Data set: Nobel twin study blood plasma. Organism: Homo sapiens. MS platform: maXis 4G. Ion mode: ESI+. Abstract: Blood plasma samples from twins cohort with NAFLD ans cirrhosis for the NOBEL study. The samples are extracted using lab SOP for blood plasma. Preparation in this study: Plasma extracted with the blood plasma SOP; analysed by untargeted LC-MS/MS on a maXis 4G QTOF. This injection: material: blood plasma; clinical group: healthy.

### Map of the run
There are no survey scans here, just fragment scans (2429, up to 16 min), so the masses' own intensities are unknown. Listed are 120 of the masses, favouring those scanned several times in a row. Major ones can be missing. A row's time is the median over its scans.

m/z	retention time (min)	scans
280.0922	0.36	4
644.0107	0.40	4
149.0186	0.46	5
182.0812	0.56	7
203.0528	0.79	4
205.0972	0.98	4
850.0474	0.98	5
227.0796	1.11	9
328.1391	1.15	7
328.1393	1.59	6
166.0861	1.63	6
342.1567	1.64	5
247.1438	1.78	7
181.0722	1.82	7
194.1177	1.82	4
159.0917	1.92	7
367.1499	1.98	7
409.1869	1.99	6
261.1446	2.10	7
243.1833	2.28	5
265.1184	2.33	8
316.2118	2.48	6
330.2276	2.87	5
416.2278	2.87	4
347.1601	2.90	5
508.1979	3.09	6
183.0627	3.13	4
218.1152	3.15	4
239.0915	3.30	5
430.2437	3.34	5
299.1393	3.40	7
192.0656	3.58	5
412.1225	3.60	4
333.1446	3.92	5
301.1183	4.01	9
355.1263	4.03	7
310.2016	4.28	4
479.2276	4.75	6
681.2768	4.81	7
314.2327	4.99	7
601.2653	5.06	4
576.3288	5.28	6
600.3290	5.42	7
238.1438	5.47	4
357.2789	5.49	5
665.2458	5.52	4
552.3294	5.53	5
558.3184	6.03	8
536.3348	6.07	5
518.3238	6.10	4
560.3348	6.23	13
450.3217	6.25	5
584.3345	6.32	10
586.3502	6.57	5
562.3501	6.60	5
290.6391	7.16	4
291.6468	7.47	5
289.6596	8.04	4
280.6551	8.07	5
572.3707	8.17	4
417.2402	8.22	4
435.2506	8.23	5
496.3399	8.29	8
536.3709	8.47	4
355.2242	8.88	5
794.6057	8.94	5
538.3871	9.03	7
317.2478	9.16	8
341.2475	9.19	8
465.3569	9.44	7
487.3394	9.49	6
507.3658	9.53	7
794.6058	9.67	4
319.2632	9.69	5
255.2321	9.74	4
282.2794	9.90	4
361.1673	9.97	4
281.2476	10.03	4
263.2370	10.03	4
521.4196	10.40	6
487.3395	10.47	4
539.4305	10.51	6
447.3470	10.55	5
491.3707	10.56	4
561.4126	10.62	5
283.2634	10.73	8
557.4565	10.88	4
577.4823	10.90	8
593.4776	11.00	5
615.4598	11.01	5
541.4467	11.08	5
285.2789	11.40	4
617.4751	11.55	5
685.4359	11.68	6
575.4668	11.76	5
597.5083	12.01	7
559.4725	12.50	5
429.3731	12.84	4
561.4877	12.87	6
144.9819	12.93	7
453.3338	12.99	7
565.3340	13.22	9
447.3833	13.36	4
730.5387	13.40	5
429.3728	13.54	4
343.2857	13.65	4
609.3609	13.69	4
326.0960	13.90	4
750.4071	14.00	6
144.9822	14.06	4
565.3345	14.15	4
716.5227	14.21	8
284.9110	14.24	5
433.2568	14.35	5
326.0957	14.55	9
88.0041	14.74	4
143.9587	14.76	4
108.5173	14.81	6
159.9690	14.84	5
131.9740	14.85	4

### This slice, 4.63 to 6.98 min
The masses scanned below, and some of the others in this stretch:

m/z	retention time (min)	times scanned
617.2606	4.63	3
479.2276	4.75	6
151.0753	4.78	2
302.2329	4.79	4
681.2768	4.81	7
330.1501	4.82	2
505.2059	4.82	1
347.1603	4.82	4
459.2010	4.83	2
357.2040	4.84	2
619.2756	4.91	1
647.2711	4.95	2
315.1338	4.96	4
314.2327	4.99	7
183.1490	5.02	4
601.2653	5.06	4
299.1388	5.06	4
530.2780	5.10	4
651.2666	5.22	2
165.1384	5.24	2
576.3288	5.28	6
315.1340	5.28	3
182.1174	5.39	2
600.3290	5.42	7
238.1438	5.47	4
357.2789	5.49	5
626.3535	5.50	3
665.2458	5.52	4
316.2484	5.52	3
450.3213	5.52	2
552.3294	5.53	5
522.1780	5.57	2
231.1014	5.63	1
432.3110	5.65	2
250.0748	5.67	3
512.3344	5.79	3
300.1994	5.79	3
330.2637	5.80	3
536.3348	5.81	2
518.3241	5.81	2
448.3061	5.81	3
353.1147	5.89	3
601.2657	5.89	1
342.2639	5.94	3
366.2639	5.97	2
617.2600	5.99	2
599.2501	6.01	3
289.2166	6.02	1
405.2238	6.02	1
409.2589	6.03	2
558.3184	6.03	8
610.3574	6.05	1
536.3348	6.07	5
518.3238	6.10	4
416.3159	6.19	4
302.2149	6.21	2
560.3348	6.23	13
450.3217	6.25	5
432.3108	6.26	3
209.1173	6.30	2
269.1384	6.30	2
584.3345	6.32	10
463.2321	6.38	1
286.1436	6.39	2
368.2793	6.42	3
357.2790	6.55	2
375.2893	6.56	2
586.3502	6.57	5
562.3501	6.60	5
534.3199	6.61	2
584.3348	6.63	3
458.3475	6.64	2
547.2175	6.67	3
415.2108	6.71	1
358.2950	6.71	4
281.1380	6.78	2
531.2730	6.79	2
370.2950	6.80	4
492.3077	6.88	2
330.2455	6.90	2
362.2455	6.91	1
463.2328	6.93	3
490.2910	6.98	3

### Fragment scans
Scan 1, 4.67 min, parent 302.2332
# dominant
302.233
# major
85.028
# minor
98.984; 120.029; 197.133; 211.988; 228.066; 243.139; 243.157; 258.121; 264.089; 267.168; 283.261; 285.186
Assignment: The ion is C16H32NO4+. This scan alone may not settle the call.

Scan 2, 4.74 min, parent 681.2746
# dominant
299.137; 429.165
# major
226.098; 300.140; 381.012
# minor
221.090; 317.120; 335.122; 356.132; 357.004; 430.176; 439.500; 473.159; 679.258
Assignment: C19H20FNO3, seen as [2M+Na]+; assigned to Paroxetine, Fc1ccc(C2CCNCC2COc2ccc3c(c2)OCO3)cc1. Confidence 0.91. Class: Piperidines. Another ion of the same compound would help confirm this.
Assigned peaks: 221.090 C6H15FN2NaO4+ | 226.098 C15H14O2+• | 430.176 C28H25NNaO2+

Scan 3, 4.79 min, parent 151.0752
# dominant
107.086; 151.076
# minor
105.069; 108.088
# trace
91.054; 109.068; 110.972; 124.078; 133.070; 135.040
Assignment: Ion C9H11O2+, likely [M+H]+ of C9H10O2; structure open. Confidence 0.92. Class: Benzene and substituted derivatives. This scan alone may not settle the call.
Assigned peaks: 91.054 C7H7+ loss of C2H4O2 | 105.069 C8H9+ loss of CH2O2 | 107.086 C8H11+ loss of CO2 | 151.076 C9H11O2+ (precursor)
Candidates for C9H10O2 [M+H]+, with the chance of each: 3,4-Dimethylbenzoic acid, Cc1ccc(C(=O)O)cc1C (0.21) | Hydrocinnamic acid, O=C(O)CCc1ccccc1 (0.08) | 3,5-dimethylbenzoic acid, Cc1cc(C)cc(C(=O)O)c1 (0.07) | 2,3-dimethylbenzoic acid, Cc1cccc(C(=O)O)c1C (0.06) | 2,4-dimethylbenzoic acid, Cc1ccc(C(=O)O)c(C)c1 (0.05) | other (0.53)

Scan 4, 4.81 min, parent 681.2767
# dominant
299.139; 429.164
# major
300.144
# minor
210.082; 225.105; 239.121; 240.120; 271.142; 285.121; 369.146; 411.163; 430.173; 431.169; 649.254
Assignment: [2M+Na]+ of C19H20FNO3, probably Paroxetine, Fc1ccc(C2CCNCC2COc2ccc3c(c2)OCO3)cc1. Another ion of the same compound would help confirm this. Confidence 0.84.
Assigned peaks: 411.163 C25H22F2N2Na+

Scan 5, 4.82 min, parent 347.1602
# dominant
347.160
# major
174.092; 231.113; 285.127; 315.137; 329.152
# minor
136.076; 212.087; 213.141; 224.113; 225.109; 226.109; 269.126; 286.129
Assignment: Tentative composition C18H23N2O5+. This scan alone may not settle the call.

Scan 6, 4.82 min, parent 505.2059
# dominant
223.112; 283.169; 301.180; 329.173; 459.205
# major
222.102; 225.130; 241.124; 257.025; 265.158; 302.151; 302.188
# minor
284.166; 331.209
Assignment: Tentative composition C26H33O10+.

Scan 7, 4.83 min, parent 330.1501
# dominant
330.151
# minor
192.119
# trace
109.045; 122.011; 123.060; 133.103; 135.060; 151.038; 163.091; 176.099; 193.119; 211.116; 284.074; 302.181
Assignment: [M+H]+ of C19H20FNO3; best candidate, uncertain: Paroxetine, Fc1ccc(C2CCNCC2COc2ccc3c(c2)OCO3)cc1. Confidence 0.56. Class: Piperidines.
Assigned peaks: 109.045 C7H6F+ | 123.060 C8H8F+ | 133.103 C7H14FO+ | 135.060 C9H8F+ | 163.091 C11H12F+ | 176.099 C12H13F+• | 192.119 C12H15FN+ | 330.151 C19H21FNO3+ (precursor)
Candidates for C19H20FNO3 [M+H]+, with the chance of each: Paroxetine, Fc1ccc(C2CCNCC2COc2ccc3c(c2)OCO3)cc1 (0.56) | other (0.44)

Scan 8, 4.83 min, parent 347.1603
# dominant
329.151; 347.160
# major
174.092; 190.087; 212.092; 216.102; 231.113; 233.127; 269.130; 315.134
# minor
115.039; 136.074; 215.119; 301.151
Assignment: Ion C18H23N2O5+, likely [M+H]+ of C18H22N2O5; structure open. Confidence 0.91.
Assigned peaks: 115.039 C5H7O3+ | 190.087 C11H12NO2+ | 212.092 C10H14NO4+ | 216.102 C13H14NO2+ | 231.113 C13H15N2O2+ | 315.134 C17H19N2O4+ loss of CH4O | 347.160 C18H23N2O5+ (precursor)

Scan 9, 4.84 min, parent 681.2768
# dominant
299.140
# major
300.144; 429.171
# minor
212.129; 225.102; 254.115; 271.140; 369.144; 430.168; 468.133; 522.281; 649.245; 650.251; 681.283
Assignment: [2M+Na]+ of C19H20FNO3, probably Paroxetine, Fc1ccc(C2CCNCC2COc2ccc3c(c2)OCO3)cc1. Another ion of the same compound would help confirm this. Confidence 0.74.
Assigned peaks: 271.140 C14H20N2NaO2+ | 429.171 C24H26FO6+

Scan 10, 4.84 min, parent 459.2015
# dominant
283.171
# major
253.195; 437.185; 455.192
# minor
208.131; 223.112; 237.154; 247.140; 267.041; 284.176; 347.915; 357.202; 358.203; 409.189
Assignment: Tentative composition C25H31O8+. This scan alone may not settle the call. Some main peaks are unassigned, so the spectrum may be mixed.

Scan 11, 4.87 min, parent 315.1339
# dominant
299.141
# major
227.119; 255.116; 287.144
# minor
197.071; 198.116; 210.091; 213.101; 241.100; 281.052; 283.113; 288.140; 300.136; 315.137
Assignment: Tentative composition C17H19N2O4+.

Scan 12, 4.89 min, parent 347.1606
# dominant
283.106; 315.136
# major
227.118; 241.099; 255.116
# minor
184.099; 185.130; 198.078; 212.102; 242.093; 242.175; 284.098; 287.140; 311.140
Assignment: Tentative composition C18H23N2O5+. This scan alone may not settle the call.

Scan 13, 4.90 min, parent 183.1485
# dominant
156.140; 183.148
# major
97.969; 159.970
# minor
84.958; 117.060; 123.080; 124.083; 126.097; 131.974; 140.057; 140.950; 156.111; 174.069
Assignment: The ion is C10H19N2O+. This scan alone may not settle the call. Some main peaks are unassigned, so the spectrum may be mixed.

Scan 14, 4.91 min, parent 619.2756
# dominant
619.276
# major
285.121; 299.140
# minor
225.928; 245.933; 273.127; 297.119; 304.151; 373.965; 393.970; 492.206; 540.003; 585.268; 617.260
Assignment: Tentative composition C33H39N4O8+.

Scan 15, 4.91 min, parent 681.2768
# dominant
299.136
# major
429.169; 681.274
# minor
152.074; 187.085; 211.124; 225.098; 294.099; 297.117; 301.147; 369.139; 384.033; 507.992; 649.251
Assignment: Likely Paroxetine, Fc1ccc(C2CCNCC2COc2ccc3c(c2)OCO3)cc1 or a close isomer (C19H20FNO3, [2M+Na]+). Another ion of the same compound would help confirm this. Confidence 0.72.
Assigned peaks: 152.074 C8H9FN2+• | 187.085 C6H13FN2NaO2+ | 297.117 C16H16F2N2Na+ | 681.274 C38H40F2N2NaO6+ (precursor)

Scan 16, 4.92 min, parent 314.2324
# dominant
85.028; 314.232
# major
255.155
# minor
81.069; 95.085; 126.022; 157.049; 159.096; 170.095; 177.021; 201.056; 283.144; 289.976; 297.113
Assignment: The ion is C17H32NO4+.

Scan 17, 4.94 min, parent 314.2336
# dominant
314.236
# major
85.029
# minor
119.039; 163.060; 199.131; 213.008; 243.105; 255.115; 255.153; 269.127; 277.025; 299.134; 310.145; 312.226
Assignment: Small ions: 85.029 C4H5O2+.

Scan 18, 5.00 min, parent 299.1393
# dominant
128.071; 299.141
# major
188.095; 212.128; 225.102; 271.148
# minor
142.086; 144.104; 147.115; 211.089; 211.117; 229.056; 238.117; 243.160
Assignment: Small ions: 128.071 C6H10NO2+.

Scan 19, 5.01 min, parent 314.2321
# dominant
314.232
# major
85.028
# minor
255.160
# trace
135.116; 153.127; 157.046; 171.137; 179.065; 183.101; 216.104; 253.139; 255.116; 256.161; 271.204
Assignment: The ion is C17H32NO4+. Confidence 0.99. Class: Fatty Acyls.
Assigned peaks: 85.028 C4H5O2+ | 135.116 C10H15+ | 153.127 C10H17O+ | 171.137 C10H19O2+ | 183.101 C10H15O3+ | 314.232 C17H32NO4+ (precursor)

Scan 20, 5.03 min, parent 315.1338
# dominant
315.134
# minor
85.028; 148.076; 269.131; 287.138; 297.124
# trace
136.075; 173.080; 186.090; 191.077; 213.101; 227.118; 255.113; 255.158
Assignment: Ion C17H19N2O4+, likely [M+H]+ of C17H18N2O4; structure open. Confidence 0.79.
Assigned peaks: 85.028 C4H5O2+ | 136.075 C8H10NO+ | 148.076 C9H10NO+ | 173.080 C8H13O4+ | 213.101 C13H13N2O+ | 227.118 C14H15N2O+ loss of C3H4O3 | 255.113 C15H15N2O2+ loss of C2H4O2 | 287.138 C16H19N2O3+ loss of CO | 297.124 C17H17N2O3+ loss of H2O | 315.134 C17H19N2O4+ (precursor)
Candidates for C17H18N2O4 [M+H]+, with the chance of each: CC(=O)c1ccc(NC(=O)c2noc3c2CC(O)CCC3)cc1 (in silico) (0.05) | CC(=O)c1ccc(NC(=O)c2noc3c2CCCC(O)C3)cc1 (in silico) (0.05) | CC(=O)c1ccc(NC(=O)c2noc3c2CCCCC3)c(O)c1 (in silico) (0.03) | other (0.87)

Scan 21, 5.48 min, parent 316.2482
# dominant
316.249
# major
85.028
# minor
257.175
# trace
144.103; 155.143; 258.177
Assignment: Level 3: CAR 10:0 | C17H33NO4 | [M+H]+.
Assigned peaks: 85.028 C4H5O2+ | 155.143 C10H19O+ | 257.175 C14H25O4+ loss of C3H9N | 316.249 C17H34NO4+ (precursor)

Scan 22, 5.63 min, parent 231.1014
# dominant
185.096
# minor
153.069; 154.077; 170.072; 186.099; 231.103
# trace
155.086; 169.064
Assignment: The ion is C14H15O3+. Confidence 1.00. Class: Naphthalenes.
Assigned peaks: 153.069 C12H9+ loss of C2H6O3 | 155.086 C12H11+ loss of C2H4O3 | 170.072 C12H10O+• | 185.096 C13H13O+ loss of CH2O2 | 231.103 C14H15O3+ (precursor)

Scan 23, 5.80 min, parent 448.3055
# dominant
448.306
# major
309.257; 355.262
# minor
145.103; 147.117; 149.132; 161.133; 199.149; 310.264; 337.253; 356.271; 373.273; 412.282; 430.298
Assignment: Ion C26H42NO5+, likely [M+H]+ of C26H41NO5; structure open. Confidence 0.92. Class: Steroids and steroid derivatives.
Assigned peaks: 147.117 C11H15+ | 149.132 C11H17+ | 161.133 C12H17+ | 309.257 C23H33+ | 337.253 C24H33O+ | 355.262 C24H35O2+ loss of C2H7NO3 | 356.271 C24H36O2+• | 373.273 C24H37O3+ loss of C2H5NO2 | 448.306 C26H42NO5+ (precursor)
Candidates for C26H41NO5 [M+H]+, with the chance of each: CC(CCC(=O)NCC(=O)O)C1CCC2C3CCC4CC(O)CCC4(C)C3CC(=O)C12C (in silico) (0.15) | 7-oxo-glycolithocholate, CC(CCC(=O)NCC(=O)O)C1CCC2C3C(=O)CC4CC(O)CCC4(C)C3CCC12C (0.03) | other (0.82)

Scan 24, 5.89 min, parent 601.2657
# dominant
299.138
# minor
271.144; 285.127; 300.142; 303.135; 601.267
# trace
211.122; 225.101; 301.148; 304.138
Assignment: The ion is C33H37N4O7+. Confidence 0.95.
Assigned peaks: 271.144 C16H19N2O2+ | 285.127 C21H17O+ | 299.138 C17H19N2O3+ | 303.135 C19H17N3O+• | 601.267 C33H37N4O7+ (precursor)

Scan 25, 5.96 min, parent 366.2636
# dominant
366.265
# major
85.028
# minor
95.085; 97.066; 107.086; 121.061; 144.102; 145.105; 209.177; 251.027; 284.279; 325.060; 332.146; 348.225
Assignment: The ion is C21H36NO4+. Confidence 0.94.
Assigned peaks: 85.028 C4H5O2+ | 95.085 C7H11+ | 107.086 C8H11+ | 144.102 C7H14NO2+ | 366.265 C21H36NO4+ (precursor)

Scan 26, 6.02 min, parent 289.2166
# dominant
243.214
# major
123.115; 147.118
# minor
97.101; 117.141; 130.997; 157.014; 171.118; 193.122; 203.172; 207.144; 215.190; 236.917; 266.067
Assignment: Tentative composition C19H29O2+. May be an in-source fragment. Some main peaks are unassigned, so the spectrum may be mixed.

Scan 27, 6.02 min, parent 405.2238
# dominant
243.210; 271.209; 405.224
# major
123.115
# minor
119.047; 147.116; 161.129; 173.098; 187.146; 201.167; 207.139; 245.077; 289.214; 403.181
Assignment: Small ions: 147.116 C11H15+.

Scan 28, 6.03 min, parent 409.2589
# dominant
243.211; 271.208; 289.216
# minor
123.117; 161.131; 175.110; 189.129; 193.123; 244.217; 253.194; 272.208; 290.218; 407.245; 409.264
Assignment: Tentative composition C23H37O6+.

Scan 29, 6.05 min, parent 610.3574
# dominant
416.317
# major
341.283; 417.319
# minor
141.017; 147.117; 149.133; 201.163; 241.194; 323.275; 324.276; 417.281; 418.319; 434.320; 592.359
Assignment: The ion is C32H52NO10+.

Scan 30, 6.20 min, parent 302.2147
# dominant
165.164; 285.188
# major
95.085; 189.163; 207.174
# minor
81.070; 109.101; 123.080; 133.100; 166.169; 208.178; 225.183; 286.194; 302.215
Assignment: The ion is C16H32NO2S+. Confidence 0.97. Class: Fatty Acyls.
Assigned peaks: 81.070 C6H9+ | 95.085 C7H11+ | 109.101 C8H13+ | 123.080 C8H11O+ | 165.164 C12H21+ | 189.163 C14H21+ | 207.174 C14H23O+ | 285.188 C16H29O2S+ loss of NH3 | 302.215 C16H32NO2S+ (precursor)

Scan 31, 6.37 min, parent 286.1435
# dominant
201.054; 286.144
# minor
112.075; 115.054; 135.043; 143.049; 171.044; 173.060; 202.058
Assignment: Neutral formula C17H19NO3 ([M+H]+); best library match Piperine, SMILES O=C(C=CC=Cc1ccc2c(c1)OCO2)N1CCCCC1. Class: Alkaloids and derivatives.
Assigned peaks: 112.075 C6H10NO+ (piece *C(=O)N1CCCCC1) | 115.054 C9H7+ | 135.043 C8H7O2+ | 143.049 C10H7O+ | 171.044 C11H7O2+ | 173.060 C11H9O2+ (piece *C=CC=Cc1ccc2c(c1)OCO2) | 201.054 C12H9O3+ (piece *C(=O)C=CC=Cc1ccc2c(c1)OCO2) | 286.144 C17H20NO3+ (precursor)

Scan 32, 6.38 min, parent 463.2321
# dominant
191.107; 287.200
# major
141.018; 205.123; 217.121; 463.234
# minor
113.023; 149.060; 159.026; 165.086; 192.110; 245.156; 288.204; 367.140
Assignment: The ion is C25H35O8+. Confidence 0.98.
Assigned peaks: 113.023 C5H5O3+ | 141.018 C6H5O4+ | 149.060 C9H9O2+ | 191.107 C12H15O2+ | 205.123 C13H17O2+ | 287.200 C19H27O2+ | 463.234 C25H35O8+ (precursor)

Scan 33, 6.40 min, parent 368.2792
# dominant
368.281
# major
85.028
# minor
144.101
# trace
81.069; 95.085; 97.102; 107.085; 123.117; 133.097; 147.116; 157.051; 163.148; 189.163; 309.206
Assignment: Fragments are those of a acylcarnitine. Mass fits CAR 14:2, C21H37NO4, as [M+H]+.
Assigned peaks: 81.069 C6H9+ | 85.028 C4H5O2+ | 95.085 C7H11+ | 97.102 C7H13+ | 107.085 C8H11+ | 123.117 C9H15+ | 147.116 C11H15+ | 163.148 C12H19+ | 189.163 C14H21+ | 309.206 C18H29O4+ loss of C3H9N

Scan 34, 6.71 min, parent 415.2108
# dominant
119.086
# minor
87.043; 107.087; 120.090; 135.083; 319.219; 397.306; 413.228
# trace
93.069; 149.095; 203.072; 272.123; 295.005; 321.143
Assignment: The ion is C24H31O6+. Confidence 0.96.
Assigned peaks: 87.043 C4H7O2+ | 93.069 C7H9+ | 119.086 C9H11+ | 149.095 C10H13O+
Candidates for C24H30O6 [M+H]+, with the chance of each: Austinoneol, C=C1C2(C)CC3=C(C)C4(C=CC(=O)OC4(C)C)CCC3(C)C1(C(=O)OC)C(=O)C2O (0.20) | other (0.80)

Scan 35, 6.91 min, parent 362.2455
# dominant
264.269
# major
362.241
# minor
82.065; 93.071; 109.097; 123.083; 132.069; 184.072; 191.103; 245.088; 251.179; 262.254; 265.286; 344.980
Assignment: The ion is C18H37NO4P+. Confidence 0.99.
Assigned peaks: 82.065 C5H8N+ | 93.071 C7H9+ | 184.072 C5H15NO4P+ | 264.269 C18H34N+ loss of H3PO4 | 362.241 C18H37NO4P+ (precursor)

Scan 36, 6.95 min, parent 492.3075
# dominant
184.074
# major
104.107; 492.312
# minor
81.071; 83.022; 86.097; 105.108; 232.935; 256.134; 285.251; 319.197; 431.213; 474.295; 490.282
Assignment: lysophosphatidylcholine; LPC 16:2; C24H46NO7P; [M+H]+.
Assigned peaks: 86.097 C5H12N+ | 104.107 C5H14NO+ | 256.134 C16H18NO2+ | 492.312 C24H47NO7P+ (precursor)

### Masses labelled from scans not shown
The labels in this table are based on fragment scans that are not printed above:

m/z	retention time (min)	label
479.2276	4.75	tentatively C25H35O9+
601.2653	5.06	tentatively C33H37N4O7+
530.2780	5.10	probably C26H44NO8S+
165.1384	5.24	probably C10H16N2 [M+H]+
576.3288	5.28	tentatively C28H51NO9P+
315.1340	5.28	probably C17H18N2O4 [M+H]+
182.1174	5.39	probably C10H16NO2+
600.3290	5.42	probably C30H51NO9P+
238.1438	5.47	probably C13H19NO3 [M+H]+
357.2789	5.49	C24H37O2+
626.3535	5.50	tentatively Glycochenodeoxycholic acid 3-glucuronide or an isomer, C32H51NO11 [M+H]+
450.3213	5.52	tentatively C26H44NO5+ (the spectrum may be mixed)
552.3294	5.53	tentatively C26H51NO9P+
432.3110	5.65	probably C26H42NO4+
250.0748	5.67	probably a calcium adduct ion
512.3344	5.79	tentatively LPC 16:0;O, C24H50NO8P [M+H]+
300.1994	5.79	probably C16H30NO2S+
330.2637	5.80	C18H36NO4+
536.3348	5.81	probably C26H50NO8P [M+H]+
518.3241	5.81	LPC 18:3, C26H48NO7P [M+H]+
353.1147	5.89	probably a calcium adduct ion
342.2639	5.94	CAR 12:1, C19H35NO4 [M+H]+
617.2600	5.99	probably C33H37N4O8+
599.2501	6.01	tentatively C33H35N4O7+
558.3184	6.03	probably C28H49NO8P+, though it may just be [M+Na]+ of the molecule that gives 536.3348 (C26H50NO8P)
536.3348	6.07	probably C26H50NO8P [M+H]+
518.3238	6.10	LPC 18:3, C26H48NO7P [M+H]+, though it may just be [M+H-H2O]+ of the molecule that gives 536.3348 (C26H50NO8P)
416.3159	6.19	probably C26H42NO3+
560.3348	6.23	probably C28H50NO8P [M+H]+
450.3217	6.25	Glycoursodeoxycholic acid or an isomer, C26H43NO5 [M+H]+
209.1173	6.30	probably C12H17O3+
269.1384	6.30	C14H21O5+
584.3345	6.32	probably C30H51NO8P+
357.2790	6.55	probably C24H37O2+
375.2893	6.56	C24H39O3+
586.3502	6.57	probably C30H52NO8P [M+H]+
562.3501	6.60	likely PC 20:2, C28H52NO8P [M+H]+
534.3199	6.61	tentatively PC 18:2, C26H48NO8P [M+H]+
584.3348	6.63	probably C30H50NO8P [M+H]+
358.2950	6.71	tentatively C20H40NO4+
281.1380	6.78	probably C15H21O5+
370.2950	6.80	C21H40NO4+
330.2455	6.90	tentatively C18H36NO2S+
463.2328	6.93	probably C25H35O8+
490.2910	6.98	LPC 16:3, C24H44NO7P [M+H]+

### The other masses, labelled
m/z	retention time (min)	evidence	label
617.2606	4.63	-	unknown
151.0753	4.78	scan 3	probably C9H10O2 [M+H]+
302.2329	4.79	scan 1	probably C16H32NO4+
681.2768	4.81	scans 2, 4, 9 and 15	likely Paroxetine, C19H20FNO3 [2M+Na]+
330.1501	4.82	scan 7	tentatively Paroxetine, C19H20FNO3 [M+H]+
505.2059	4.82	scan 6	tentatively C26H33O10+
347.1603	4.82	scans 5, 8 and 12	probably C18H22N2O5 [M+H]+
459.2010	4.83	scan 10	tentatively C25H31O8+ (the spectrum may be mixed)
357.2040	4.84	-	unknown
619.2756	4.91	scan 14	tentatively C33H39N4O8+
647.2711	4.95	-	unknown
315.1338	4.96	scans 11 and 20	probably C17H18N2O4 [M+H]+
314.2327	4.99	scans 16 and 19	probably C17H32NO4+
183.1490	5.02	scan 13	probably C10H19N2O+ (the spectrum may be mixed)
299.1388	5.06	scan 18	unknown
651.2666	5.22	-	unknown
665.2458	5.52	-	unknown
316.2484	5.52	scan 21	CAR 10:0, C17H33NO4 [M+H]+
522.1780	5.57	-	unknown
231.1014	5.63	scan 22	C14H15O3+
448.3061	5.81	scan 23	probably C26H41NO5 [M+H]+
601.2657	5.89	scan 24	C33H37N4O7+
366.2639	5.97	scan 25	C21H36NO4+
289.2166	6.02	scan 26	tentatively C19H29O2+ (the spectrum may be mixed)
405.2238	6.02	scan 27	unknown
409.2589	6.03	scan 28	tentatively C23H37O6+
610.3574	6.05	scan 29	probably C32H52NO10+
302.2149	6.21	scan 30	C16H32NO2S+
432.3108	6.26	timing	probably [M+H-H2O]+ of the molecule that gives 450.3217 (Glycoursodeoxycholic acid or an isomer)
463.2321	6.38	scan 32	C25H35O8+
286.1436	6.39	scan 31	putatively Piperine, C17H19NO3 [M+H]+
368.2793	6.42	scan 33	CAR 14:2, C21H37NO4 [M+H]+
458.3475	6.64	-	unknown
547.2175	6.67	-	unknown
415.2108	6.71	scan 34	C24H31O6+
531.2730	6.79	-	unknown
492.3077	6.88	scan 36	LPC 16:2, C24H46NO7P [M+H]+
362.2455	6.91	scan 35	C18H37NO4P+

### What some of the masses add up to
- At 6.25 min, 2 masses probably come from one molecule, Glycoursodeoxycholic acid or an isomer (C26H43NO5): 450.3217 [M+H]+ and 432.3108 [M+H-H2O]+.